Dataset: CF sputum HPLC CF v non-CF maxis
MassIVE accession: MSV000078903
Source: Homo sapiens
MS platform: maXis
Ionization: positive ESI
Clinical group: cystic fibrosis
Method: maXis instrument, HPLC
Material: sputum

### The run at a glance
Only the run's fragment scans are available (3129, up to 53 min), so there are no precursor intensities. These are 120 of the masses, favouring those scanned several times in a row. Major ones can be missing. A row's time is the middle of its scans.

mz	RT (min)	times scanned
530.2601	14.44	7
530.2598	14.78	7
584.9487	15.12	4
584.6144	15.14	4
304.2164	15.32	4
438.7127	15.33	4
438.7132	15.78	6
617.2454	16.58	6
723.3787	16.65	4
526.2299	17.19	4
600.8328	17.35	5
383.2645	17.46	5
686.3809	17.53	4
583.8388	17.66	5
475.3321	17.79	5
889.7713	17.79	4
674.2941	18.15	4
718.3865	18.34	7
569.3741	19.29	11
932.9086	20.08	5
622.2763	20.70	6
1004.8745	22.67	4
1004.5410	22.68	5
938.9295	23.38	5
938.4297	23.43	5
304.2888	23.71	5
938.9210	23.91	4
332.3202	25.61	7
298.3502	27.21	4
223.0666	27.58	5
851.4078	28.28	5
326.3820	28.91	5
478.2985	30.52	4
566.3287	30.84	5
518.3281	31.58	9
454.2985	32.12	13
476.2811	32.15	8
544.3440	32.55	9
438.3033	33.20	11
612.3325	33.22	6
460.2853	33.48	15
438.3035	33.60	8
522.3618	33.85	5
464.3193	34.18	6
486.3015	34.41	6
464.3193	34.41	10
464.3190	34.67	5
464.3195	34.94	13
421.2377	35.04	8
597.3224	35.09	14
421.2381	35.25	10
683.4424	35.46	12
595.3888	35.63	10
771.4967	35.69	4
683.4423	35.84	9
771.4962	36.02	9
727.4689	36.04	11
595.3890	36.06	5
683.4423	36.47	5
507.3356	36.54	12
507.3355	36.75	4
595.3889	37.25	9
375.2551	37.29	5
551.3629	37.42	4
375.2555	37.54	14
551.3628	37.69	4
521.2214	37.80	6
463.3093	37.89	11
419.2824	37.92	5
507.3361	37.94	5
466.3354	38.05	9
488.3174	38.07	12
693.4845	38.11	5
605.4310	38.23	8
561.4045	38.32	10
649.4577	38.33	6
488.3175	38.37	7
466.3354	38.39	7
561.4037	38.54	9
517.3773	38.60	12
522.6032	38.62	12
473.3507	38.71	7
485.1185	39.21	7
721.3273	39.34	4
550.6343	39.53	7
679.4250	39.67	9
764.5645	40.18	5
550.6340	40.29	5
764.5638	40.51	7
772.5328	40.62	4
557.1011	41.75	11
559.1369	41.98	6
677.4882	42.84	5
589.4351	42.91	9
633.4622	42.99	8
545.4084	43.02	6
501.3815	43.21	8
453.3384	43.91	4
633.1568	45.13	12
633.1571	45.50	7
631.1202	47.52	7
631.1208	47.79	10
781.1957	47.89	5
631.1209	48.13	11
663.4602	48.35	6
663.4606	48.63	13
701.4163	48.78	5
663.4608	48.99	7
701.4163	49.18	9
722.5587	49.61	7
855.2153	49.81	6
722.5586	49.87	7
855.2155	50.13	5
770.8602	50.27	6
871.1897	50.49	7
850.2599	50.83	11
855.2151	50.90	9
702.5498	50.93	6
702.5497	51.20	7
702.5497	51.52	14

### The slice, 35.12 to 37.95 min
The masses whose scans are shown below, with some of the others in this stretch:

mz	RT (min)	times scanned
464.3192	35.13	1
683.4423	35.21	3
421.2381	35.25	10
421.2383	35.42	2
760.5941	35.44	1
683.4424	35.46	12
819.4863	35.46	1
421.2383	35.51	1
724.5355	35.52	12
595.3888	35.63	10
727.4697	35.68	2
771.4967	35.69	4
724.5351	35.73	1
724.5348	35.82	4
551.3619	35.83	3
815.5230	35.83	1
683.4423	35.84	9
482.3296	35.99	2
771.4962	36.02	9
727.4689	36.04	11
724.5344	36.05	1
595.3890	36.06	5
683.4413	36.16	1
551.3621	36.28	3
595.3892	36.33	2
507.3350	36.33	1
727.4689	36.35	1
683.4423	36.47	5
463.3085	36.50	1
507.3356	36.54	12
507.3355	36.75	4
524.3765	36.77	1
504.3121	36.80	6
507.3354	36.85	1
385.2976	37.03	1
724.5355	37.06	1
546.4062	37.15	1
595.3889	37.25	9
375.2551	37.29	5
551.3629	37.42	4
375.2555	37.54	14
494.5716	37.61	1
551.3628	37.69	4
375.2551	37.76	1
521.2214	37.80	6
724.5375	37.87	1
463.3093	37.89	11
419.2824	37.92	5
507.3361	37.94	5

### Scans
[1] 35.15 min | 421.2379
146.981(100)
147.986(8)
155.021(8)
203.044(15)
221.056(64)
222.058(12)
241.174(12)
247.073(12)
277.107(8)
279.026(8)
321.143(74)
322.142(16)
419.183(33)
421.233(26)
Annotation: Tentatively Tri(butoxyethyl)phosphate, CCCCOCCOP(=O)(OCCOCCCC)OCCOCCCC (C18H39O7P, [M+Na]+).
Peak assignments:
146.981: C2H5NaO4P+
241.174: C12H26NaO3+
321.143: C12H27NaO6P+
421.233: C18H39NaO7P+ (precursor)
Chance of each structure for C18H39O7P [M+Na]+:
Tri(butoxyethyl)phosphate, CCCCOCCOP(=O)(OCCOCCCC)OCCOCCCC: 58%
other: 42%

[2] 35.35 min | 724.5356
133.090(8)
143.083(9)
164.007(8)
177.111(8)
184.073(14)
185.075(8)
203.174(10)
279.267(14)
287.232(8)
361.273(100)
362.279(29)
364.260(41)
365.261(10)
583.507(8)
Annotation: C41H75NO7P+; most likely C41H74NO7P as [M+H]+. No structure assigned. A better scan would help confirm this.
Peak assignments:
279.267: C19H35O+
361.273: C23H37O3+
583.507: C39H67O3+

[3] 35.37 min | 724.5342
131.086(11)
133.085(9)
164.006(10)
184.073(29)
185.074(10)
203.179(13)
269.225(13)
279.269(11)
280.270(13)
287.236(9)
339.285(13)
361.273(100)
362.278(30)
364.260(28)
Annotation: C41H75NO7P+; most likely C41H74NO7P as [M+H]+. No structure assigned. Likely class: Glycerophospholipids.
Peak assignments:
131.086: C10H11+
203.179: C15H23+
269.225: C20H29+
279.269: C19H35O+
287.236: C20H31O+
339.285: C21H39O3+
361.273: C23H37O3+

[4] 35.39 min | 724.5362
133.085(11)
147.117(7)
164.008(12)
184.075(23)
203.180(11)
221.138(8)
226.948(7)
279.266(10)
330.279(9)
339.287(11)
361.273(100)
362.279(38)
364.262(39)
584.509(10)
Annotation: C41H75NO7P+; most likely C41H74NO7P as [M+H]+. No structure assigned. Likely class: Glycerophospholipids.
Peak assignments:
147.117: C11H15+
203.180: C15H23+
279.266: C19H35O+
330.279: C22H36NO+
339.287: C21H39O3+
361.273: C23H37O3+
584.509: C35H71NO3P+

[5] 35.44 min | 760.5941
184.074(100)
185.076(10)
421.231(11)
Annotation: C42H83NO8P+; most likely C42H82NO8P as [M+H]+. No structure assigned. Likely class: Glycerophospholipids.
Peak assignments:
421.231: C20H38O7P+

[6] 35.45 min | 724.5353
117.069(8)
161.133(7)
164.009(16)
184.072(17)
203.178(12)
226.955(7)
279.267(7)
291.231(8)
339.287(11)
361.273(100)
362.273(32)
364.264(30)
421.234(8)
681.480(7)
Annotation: Tentative composition C41H75NO7P+. Likely class: Glycerophospholipids.
Peak assignments:
117.069: C9H9+
161.133: C12H17+
164.009: C4H7NO4P+
184.072: C5H15NO4P+
203.178: C15H23+
279.267: C19H35O+
291.231: C19H31O2+
339.287: C21H39O3+
361.273: C23H37O3+
421.234: C20H38O7P+
681.480: C39H70O7P+ (C2H5N lost)

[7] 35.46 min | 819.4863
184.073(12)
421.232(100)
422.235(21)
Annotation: Composition C36H78NaO14P2+; not identified further.

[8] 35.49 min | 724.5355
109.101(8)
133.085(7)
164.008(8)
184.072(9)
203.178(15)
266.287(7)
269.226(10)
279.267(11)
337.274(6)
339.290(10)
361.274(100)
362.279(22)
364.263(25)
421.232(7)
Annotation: C41H75NO7P+; most likely C41H74NO7P as [M+H]+. No structure assigned. Likely class: Glycerophospholipids. A better scan would help confirm this.
Peak assignments:
109.101: C8H13+
184.072: C5H15NO4P+
203.178: C15H23+
269.226: C20H29+
279.267: C19H35O+
337.274: C21H37O3+
339.290: C21H39O3+
361.274: C23H37O3+
421.232: C20H38O7P+

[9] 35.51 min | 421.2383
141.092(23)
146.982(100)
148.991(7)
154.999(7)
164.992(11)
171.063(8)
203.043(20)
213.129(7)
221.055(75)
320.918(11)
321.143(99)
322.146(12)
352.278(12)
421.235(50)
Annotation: Tentatively Tri(butoxyethyl)phosphate, CCCCOCCOP(=O)(OCCOCCCC)OCCOCCCC or a related isomer (C18H39O7P, [M+Na]+).
Peak assignments:
141.092: C8H13O2+
146.982: C2H5NaO4P+
164.992: C2H7NaO5P+
203.043: C6H13NaO4P+
213.129: C15H17O+
321.143: C12H27NaO6P+
421.235: C18H39NaO7P+ (precursor)
Chance of each structure for C18H39O7P [M+Na]+:
Tri(butoxyethyl)phosphate, CCCCOCCOP(=O)(OCCOCCCC)OCCOCCCC: 47%
other: 53%

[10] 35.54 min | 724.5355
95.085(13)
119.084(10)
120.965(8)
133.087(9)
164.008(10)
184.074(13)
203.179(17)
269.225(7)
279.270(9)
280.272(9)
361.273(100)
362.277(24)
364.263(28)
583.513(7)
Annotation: Composition C41H75NO7P+; not identified further. Likely class: Glycerophospholipids. A better scan would help confirm this.
Peak assignments:
95.085: C7H11+
119.084: C9H11+
203.179: C15H23+
269.225: C20H29+
279.270: C19H35O+
361.273: C23H37O3+

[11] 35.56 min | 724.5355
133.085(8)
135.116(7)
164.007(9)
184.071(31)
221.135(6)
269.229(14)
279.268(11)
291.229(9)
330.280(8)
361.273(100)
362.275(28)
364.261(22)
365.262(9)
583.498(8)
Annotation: C41H75NO7P+; most likely C41H74NO7P as [M+H]+. No structure assigned. A better scan would help confirm this.
Peak assignments:
135.116: C10H15+
184.071: C5H15NO4P+
279.268: C19H35O+
291.229: C19H31O2+
330.280: C22H36NO+
361.273: C23H37O3+

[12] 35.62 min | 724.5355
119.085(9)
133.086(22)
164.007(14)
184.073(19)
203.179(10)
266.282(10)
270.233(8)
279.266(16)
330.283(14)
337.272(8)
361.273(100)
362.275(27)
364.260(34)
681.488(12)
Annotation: Composition C41H75NO7P+; not identified further. A better scan would help confirm this.
Peak assignments:
119.085: C9H11+
203.179: C15H23+
266.282: C18H36N+
279.266: C19H35O+
337.272: C21H37O3+
361.273: C23H37O3+
681.488: C39H70O7P+ (C2H5N lost)

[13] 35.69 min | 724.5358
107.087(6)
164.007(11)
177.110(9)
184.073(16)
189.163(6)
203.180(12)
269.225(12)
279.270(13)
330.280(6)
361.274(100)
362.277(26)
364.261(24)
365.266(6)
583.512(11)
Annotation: Composition C41H75NO7P+; not identified further. Likely class: Glycerophospholipids. A better scan would help confirm this.
Peak assignments:
184.073: C5H15NO4P+
189.163: C14H21+
203.180: C15H23+
269.225: C20H29+
279.270: C19H35O+
330.280: C22H36NO+
361.274: C23H37O3+
583.512: C39H67O3+

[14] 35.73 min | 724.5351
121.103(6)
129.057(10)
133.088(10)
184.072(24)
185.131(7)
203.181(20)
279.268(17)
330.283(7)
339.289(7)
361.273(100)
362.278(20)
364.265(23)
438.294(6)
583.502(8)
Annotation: C41H75NO7P+; most likely C41H74NO7P as [M+H]+. No structure assigned. Likely class: Glycerophospholipids.
Peak assignments:
184.072: C5H15NO4P+
185.131: C14H17+
203.181: C15H23+
279.268: C19H35O+
339.289: C21H39O3+
361.273: C23H37O3+
438.294: C21H45NO6P+

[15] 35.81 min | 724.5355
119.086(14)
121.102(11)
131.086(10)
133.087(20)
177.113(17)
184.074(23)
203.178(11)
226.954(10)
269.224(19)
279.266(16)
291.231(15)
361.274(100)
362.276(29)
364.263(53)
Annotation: C41H75NO7P+; most likely C41H74NO7P as [M+H]+. No structure assigned. Likely class: Glycerophospholipids. A better scan would help confirm this.
Peak assignments:
119.086: C9H11+
121.102: C9H13+
131.086: C10H11+
203.178: C15H23+
269.224: C20H29+
279.266: C19H35O+
291.231: C19H31O2+
361.274: C23H37O3+

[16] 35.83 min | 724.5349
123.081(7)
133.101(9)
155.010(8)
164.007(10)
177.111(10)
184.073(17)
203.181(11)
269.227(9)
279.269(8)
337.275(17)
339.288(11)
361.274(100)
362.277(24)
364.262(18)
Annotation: Tentative composition C41H75NO7P+.
Peak assignments:
123.081: C8H11O+
133.101: C10H13+
155.010: C3H8O5P+
203.181: C15H23+
269.227: C20H29+
279.269: C19H35O+
339.288: C21H39O3+
361.274: C23H37O3+

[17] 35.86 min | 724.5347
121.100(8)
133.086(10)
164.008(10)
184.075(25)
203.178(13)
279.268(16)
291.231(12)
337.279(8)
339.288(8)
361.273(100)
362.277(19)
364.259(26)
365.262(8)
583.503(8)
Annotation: C41H75NO7P+; most likely C41H74NO7P as [M+H]+. No structure assigned. Likely class: Glycerophospholipids.
Peak assignments:
121.100: C9H13+
184.075: C12H10NO+
203.178: C15H23+
279.268: C19H35O+
291.231: C19H31O2+
339.288: C21H39O3+
361.273: C23H37O3+
583.503: C39H67O3+

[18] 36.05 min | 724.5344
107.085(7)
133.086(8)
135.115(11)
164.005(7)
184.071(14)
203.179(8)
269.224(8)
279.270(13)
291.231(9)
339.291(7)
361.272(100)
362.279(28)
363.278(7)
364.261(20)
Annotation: Tentative composition C41H75NO7P+. Likely class: Glycerophospholipids.
Peak assignments:
107.085: C8H11+
135.115: C10H15+
184.071: C5H15NO4P+
203.179: C15H23+
269.224: C20H29+
279.270: C19H35O+
291.231: C19H31O2+
361.272: C23H37O3+

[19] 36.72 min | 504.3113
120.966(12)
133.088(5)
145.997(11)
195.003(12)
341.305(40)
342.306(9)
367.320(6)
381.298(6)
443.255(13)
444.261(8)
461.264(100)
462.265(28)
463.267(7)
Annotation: Tentatively the lipid LPE 18:0 (C23H48NO7P, [M+Na]+). A better scan would help confirm this.
Peak assignments:
145.997: C2H6NNaO3P+
341.305: C21H41O3+
367.320: C21H44NaO3+
381.298: C21H42NaO4+
443.255: C21H41NaO6P+ (C2H7NO lost)
461.264: C21H43NaO7P+ (C2H5N lost)

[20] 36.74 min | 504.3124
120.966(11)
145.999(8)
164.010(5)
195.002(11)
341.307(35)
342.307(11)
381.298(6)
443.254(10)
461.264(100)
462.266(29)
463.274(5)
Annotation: Tentatively the lipid LPE 18:0 (C23H48NO7P, [M+Na]+).
Peak assignments:
120.966: C2H2O4P+
195.002: C3H9NaO6P+
341.307: C21H41O3+
381.298: C21H42NaO4+
443.254: C21H41NaO6P+ (C2H7NO lost)
461.264: C21H43NaO7P+ (C2H5N lost)
463.274: C21H45NaO7P+ (C2H3N lost)

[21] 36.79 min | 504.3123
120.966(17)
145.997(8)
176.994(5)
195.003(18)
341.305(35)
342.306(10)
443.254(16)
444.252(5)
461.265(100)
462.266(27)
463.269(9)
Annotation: Tentatively the lipid LPE 18:0 (C23H48NO7P, [M+Na]+).
Peak assignments:
145.997: C2H6NNaO3P+
341.305: C21H41O3+
443.254: C21H41NaO6P+ (C2H7NO lost)
444.252: C20H40NNaO6P+ (C3H8O lost)
461.265: C21H43NaO7P+ (C2H5N lost)

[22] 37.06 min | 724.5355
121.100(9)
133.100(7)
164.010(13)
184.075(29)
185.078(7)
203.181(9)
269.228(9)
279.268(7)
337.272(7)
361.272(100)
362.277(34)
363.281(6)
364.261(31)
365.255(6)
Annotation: C41H75NO7P+; most likely C41H74NO7P as [M+H]+. No structure assigned. Likely class: Glycerophospholipids.
Peak assignments:
121.100: C9H13+
133.100: C10H13+
164.010: C4H7NO4P+
203.181: C15H23+
269.228: C20H29+
279.268: C19H35O+
337.272: C21H37O3+
361.272: C23H37O3+

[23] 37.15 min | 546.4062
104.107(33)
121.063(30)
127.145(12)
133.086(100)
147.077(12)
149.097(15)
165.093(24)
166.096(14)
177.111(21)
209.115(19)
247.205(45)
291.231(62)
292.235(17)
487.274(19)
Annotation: Tentative composition C29H56NO8+.
Peak assignments:
121.063: C8H9O+
149.097: C10H13O+
209.115: C12H17O3+
247.205: C17H27O+
291.231: C19H31O2+

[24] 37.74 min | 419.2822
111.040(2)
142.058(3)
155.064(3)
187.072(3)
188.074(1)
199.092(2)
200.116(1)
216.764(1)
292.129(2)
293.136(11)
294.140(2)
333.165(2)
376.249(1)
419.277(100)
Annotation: Tentative composition C25H39O5+.
Peak assignments:
293.136: C16H21O5+
333.165: C19H25O5+ (C6H14 lost)
419.277: C25H39O5+ (precursor)

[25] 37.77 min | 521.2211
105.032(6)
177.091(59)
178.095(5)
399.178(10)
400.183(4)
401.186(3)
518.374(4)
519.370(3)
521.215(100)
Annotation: C28H34NaO8+; most likely C28H34O8 as [M+Na]+. No structure assigned.
Peak assignments:
177.091: C11H13O2+
521.215: C28H34NaO8+ (precursor)

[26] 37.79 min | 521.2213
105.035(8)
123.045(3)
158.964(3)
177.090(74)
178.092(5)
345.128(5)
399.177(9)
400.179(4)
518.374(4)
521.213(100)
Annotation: C28H34NaO8+; most likely C28H34O8 as [M+Na]+. No structure assigned.
Peak assignments:
123.045: C7H7O2+
177.090: C11H13O2+
521.213: C28H34NaO8+ (precursor)

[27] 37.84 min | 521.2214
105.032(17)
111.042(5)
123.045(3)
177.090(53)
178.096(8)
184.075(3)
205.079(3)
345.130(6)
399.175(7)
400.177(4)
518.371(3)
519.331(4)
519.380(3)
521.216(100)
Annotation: Tentative composition C28H34NaO8+.
Peak assignments:
123.045: C7H7O2+
177.090: C11H13O2+
521.216: C28H34NaO8+ (precursor)

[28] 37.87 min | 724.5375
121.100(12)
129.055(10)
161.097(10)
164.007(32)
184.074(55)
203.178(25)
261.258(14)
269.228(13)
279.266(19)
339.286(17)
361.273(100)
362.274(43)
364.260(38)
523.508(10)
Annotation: C41H75NO7P+; most likely C41H74NO7P as [M+H]+. No structure assigned. Likely class: Glycerophospholipids.
Peak assignments:
121.100: C9H13+
129.055: C6H9O3+
161.097: C11H13O+
203.178: C15H23+
261.258: C19H33+
269.228: C20H29+
279.266: C19H35O+
339.286: C21H39O3+
361.273: C23H37O3+
523.508: C34H67O3+

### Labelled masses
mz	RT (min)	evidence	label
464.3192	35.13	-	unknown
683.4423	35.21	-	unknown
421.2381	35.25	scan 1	tentatively Tri(butoxyethyl)phosphate, C18H39O7P [M+Na]+, usually a lab contaminant
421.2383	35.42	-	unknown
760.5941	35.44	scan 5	probably C42H82NO8P [M+H]+
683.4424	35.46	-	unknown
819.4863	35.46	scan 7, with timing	probably [2M+Na]+ of the molecule that gives 421.2383 (tentatively Tri(butoxyethyl)phosphate or an isomer), usually a lab contaminant
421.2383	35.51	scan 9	tentatively Tri(butoxyethyl)phosphate or an isomer, C18H39O7P [M+Na]+, usually a lab contaminant
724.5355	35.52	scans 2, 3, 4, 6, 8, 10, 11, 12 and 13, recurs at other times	probably C41H74NO7P [M+H]+ (perhaps background, or a peak's tail)
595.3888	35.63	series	likely an ethoxylated polymer, in a series 44.026 Da apart in neutral mass
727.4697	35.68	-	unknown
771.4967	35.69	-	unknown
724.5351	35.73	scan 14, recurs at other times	probably C41H74NO7P [M+H]+ (perhaps background, or a peak's tail)
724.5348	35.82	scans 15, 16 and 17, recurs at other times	probably C41H74NO7P [M+H]+ (perhaps background, or a peak's tail)
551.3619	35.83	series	likely an ethoxylated polymer, in a series 44.026 Da apart in neutral mass
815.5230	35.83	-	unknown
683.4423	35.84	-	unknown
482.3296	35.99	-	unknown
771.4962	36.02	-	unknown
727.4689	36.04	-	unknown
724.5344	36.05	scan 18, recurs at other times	tentatively C41H75NO7P+ (perhaps background, or a peak's tail)
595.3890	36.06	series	likely an ethoxylated polymer, in a series 44.026 Da apart in neutral mass
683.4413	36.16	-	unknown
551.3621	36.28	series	likely an ethoxylated polymer, in a series 44.026 Da apart in neutral mass
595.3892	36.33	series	likely an ethoxylated polymer, in a series 44.026 Da apart in neutral mass
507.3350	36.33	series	likely an ethoxylated polymer, in a series 44.026 Da apart in neutral mass
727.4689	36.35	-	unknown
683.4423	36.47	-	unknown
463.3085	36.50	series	likely an ethoxylated polymer, in a series 44.026 Da apart in neutral mass
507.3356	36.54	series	likely an ethoxylated polymer, in a series 44.026 Da apart in neutral mass
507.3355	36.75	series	likely an ethoxylated polymer, in a series 44.026 Da apart in neutral mass
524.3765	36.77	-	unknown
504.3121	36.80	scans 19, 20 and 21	tentatively LPE 18:0, C23H48NO7P [M+Na]+
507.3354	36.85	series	likely an ethoxylated polymer, in a series 44.026 Da apart in neutral mass
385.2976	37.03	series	likely an ethoxylated polymer, in a series 44.026 Da apart in neutral mass
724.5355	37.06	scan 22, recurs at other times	probably C41H74NO7P [M+H]+ (perhaps background, or a peak's tail)
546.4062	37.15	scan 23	tentatively C29H56NO8+
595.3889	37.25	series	likely an ethoxylated polymer, in a series 44.026 Da apart in neutral mass
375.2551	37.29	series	likely an ethoxylated polymer, in a series 44.026 Da apart in neutral mass
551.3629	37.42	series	likely an ethoxylated polymer, in a series 44.026 Da apart in neutral mass
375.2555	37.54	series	likely an ethoxylated polymer, in a series 44.026 Da apart in neutral mass
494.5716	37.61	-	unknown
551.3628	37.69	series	likely an ethoxylated polymer, in a series 44.026 Da apart in neutral mass
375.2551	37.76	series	likely an ethoxylated polymer, in a series 44.026 Da apart in neutral mass
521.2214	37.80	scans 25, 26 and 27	probably C28H34O8 [M+Na]+
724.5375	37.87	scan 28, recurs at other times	probably C41H74NO7P [M+H]+ (perhaps background, or a peak's tail)
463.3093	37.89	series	likely an ethoxylated polymer, in a series 44.026 Da apart in neutral mass
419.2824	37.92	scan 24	tentatively C25H39O5+, in a PEG-type series, so probably a contaminant
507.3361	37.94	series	likely an ethoxylated polymer, in a series 44.026 Da apart in neutral mass

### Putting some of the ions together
- At 35.51 min, 2 masses probably come from one molecule, tentatively Tri(butoxyethyl)phosphate or an isomer (C18H39O7P), usually a lab contaminant: 421.2383 [M+Na]+ and 819.4863 [2M+Na]+.